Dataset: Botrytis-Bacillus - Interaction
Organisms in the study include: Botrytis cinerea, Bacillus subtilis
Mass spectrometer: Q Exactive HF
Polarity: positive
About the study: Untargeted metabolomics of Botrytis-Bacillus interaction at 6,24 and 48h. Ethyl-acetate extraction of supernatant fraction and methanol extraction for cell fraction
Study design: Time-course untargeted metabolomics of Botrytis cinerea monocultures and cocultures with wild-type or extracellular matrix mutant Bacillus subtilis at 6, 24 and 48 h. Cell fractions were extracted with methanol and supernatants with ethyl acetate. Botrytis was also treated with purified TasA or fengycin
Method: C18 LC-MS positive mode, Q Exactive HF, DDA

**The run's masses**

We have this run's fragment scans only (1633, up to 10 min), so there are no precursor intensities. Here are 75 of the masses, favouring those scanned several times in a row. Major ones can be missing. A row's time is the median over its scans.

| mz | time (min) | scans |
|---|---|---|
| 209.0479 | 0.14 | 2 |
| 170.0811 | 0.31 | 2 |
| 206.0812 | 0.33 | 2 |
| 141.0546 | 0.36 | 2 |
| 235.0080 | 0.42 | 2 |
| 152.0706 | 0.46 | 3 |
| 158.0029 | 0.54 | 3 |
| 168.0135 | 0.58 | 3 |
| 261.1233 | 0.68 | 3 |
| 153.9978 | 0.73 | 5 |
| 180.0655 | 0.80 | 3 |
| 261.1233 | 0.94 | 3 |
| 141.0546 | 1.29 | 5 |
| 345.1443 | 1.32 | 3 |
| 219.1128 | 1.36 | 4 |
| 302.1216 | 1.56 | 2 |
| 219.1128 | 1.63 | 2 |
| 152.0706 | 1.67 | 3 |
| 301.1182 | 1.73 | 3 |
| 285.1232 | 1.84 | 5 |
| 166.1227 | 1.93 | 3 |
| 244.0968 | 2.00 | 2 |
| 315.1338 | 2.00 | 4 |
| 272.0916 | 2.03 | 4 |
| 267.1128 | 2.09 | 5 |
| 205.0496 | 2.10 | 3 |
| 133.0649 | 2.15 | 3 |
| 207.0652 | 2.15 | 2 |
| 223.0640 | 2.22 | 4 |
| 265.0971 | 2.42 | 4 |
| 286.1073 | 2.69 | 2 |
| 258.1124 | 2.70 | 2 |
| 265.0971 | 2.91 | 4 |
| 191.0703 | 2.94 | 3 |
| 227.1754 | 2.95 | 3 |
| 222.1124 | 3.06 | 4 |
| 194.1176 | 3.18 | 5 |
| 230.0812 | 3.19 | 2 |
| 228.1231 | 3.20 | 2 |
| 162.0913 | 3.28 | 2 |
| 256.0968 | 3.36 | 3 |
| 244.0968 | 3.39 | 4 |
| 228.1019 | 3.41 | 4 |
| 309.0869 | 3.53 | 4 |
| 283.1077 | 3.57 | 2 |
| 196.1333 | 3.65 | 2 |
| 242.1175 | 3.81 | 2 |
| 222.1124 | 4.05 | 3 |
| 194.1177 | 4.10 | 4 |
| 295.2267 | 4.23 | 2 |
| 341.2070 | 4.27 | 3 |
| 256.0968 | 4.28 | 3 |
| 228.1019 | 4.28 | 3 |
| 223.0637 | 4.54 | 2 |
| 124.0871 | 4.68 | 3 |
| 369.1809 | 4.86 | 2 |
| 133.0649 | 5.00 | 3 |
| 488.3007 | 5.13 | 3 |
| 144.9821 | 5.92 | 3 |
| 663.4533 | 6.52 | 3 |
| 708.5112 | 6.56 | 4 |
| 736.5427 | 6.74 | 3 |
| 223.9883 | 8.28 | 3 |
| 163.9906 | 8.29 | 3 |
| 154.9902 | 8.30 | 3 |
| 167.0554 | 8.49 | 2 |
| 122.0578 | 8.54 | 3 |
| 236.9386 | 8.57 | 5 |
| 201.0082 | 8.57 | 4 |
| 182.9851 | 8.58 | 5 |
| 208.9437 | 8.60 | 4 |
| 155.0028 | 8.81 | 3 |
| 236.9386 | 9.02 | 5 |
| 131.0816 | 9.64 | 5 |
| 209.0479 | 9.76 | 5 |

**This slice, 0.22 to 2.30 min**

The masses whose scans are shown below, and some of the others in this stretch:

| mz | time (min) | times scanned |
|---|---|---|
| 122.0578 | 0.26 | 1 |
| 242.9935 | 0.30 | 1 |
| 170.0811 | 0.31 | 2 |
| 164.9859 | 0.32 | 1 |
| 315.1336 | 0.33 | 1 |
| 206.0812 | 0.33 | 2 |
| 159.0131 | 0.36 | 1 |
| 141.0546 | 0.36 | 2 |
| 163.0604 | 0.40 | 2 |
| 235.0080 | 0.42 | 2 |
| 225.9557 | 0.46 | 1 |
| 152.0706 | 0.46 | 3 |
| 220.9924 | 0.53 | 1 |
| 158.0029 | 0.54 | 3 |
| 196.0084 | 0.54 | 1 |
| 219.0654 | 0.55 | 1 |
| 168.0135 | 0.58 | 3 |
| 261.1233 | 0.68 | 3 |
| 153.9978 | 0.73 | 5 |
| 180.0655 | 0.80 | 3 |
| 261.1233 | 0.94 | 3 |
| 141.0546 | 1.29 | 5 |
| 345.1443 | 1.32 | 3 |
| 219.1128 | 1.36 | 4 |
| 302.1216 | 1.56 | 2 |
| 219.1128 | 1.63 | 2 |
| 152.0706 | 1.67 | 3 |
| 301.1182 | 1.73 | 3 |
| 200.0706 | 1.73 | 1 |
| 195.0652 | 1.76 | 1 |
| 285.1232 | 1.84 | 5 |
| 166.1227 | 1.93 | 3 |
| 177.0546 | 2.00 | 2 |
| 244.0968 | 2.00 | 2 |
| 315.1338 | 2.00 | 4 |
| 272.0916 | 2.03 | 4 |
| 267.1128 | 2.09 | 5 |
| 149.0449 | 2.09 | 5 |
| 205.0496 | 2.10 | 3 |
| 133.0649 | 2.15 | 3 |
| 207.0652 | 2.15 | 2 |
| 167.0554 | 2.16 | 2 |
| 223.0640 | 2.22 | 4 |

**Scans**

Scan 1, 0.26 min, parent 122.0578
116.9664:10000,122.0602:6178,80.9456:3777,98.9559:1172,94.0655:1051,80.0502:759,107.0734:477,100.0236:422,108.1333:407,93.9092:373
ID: Reads as inorganic or metal-containing ion.

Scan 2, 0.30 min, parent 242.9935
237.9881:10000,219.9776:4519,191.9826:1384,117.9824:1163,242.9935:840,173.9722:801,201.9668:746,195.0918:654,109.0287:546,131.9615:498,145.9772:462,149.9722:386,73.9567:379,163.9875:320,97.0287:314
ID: Reads as inorganic or metal-containing ion.

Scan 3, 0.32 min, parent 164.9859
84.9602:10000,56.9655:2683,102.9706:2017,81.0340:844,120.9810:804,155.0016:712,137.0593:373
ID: Reads as calcium adduct ion (CaC6H5O3+).

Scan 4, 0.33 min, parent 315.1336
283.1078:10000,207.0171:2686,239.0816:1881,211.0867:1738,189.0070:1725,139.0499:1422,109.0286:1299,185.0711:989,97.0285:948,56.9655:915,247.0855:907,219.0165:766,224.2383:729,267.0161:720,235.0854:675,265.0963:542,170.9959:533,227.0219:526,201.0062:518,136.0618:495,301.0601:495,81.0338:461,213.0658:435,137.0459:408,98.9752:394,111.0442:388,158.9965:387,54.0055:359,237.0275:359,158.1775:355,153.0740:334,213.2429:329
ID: Reads as metal adduct ion.

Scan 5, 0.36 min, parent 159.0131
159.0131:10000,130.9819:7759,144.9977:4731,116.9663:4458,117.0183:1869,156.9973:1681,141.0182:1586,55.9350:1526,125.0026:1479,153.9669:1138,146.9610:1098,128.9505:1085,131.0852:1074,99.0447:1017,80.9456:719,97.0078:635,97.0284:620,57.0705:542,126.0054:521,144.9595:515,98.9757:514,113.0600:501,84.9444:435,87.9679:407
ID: Reads as inorganic or metal-containing ion.

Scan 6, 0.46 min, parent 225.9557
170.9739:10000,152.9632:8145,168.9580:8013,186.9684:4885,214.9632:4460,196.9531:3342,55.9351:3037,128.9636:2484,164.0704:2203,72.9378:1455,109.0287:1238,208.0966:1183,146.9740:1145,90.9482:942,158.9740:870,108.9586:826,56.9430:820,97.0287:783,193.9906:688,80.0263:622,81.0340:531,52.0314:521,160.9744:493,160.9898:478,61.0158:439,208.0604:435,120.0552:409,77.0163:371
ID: Reads as inorganic or metal-containing ion.

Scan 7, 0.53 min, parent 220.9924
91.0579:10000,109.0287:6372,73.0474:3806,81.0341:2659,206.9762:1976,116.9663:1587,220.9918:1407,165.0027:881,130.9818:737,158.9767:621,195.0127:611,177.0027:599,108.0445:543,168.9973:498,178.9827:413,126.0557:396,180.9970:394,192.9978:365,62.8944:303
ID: Formula: undetermined. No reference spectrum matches.

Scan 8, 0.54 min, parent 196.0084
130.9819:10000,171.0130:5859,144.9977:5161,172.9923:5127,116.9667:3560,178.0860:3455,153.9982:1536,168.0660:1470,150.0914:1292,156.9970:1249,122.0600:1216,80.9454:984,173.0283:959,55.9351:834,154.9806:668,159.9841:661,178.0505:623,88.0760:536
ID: Neutral losses: C2H2O to 153.9982. Formula: undetermined. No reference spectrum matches.

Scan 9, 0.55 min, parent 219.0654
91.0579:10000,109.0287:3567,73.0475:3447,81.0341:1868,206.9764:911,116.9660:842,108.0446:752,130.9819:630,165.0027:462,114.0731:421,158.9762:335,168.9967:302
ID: Tentative composition C12H11O4+. Another ion of the same compound would help confirm this. Some main peaks are unassigned, so the spectrum may be mixed.

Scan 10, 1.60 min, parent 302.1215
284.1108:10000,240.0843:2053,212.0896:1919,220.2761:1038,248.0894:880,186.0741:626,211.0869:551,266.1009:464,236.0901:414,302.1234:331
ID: The ion is C16H17N2O4+. The selected precursor is its M+1 isotope peak.

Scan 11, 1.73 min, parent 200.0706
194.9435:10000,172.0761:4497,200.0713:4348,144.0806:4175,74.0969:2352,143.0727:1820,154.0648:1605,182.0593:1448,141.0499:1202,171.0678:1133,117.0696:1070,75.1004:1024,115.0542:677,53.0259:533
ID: The ion is C12H10NO2+.

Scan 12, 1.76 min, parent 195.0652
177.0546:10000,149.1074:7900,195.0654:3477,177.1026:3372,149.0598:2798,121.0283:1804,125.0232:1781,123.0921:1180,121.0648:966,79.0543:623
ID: C10H11O4+; most likely C10H10O4 as [M+H]+. No structure assigned.
Peaks: 79.0543: C6H7+; 121.0283: C7H5O2+; 121.0648: C8H9O+; 125.0232: C6H5O3+; 149.0598: C9H9O2+; 177.0546: C10H9O3+; 195.0654: C10H11O4+ precursor

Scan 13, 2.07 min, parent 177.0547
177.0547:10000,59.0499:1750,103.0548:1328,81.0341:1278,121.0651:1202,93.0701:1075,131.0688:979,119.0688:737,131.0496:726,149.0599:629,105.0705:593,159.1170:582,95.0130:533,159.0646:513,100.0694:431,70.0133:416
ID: The ion is C10H9O3+.
Peaks: 81.0341: C5H5O+; 93.0701: C7H9+; 95.0130: C5H3O2+; 103.0548: C8H7+; 105.0705: C8H9+; 121.0651: C8H9O+; 131.0496: C9H7O+; 149.0599: C9H9O2+; 177.0547: C10H9O3+ precursor

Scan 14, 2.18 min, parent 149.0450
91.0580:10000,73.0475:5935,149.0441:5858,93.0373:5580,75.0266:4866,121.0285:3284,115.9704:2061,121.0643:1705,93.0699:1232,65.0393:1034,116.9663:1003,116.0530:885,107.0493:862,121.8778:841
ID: Formula: undetermined. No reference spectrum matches.

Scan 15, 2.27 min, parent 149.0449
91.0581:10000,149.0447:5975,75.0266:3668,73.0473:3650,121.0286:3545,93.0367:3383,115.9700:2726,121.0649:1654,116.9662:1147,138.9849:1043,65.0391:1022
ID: Formula: undetermined. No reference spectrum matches.

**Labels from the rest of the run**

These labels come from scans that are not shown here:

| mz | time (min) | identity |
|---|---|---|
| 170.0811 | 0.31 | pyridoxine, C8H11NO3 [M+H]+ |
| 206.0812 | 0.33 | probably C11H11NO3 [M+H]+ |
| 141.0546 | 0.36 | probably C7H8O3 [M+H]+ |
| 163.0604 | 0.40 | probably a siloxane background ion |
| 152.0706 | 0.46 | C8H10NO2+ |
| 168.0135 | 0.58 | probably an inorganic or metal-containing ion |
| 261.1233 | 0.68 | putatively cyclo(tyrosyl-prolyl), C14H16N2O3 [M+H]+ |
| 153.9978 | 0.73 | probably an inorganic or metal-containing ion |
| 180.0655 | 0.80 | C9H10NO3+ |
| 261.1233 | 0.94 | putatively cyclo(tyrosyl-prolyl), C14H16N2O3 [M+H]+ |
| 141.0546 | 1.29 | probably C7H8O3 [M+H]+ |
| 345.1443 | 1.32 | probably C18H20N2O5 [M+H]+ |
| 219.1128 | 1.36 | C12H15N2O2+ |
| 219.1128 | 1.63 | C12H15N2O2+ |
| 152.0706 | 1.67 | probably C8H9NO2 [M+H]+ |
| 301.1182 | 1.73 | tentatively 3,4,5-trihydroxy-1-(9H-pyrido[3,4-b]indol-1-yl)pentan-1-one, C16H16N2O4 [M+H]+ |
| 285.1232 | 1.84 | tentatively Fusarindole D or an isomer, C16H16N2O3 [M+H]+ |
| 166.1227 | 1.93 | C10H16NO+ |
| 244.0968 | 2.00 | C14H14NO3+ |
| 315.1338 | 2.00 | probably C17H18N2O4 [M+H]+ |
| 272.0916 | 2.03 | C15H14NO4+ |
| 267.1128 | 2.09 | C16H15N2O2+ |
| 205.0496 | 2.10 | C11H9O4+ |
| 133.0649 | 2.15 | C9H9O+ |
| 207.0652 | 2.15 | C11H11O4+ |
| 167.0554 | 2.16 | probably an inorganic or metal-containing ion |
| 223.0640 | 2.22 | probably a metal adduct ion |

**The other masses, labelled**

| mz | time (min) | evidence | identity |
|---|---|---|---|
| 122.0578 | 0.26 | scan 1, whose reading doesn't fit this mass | not assigned |
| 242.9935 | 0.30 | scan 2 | probably an inorganic or metal-containing ion |
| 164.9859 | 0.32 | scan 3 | probably a calcium adduct ion |
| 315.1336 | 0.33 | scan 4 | probably a metal adduct ion |
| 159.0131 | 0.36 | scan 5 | probably an inorganic or metal-containing ion |
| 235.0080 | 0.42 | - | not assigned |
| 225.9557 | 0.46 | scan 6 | probably an inorganic or metal-containing ion |
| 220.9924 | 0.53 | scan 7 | not assigned |
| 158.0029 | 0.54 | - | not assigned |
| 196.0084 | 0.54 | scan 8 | not assigned |
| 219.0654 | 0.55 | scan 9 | tentatively C12H11O4+ (the spectrum may be mixed) |
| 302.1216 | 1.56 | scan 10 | perhaps an isotope peak of C16H17N2O4+ |
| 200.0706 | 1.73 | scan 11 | probably C12H10NO2+ |
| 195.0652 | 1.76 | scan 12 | probably C10H10O4 [M+H]+ |
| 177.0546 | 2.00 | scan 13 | C10H9O3+ |
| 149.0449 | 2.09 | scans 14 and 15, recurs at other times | not assigned (perhaps background, or a peak's tail) |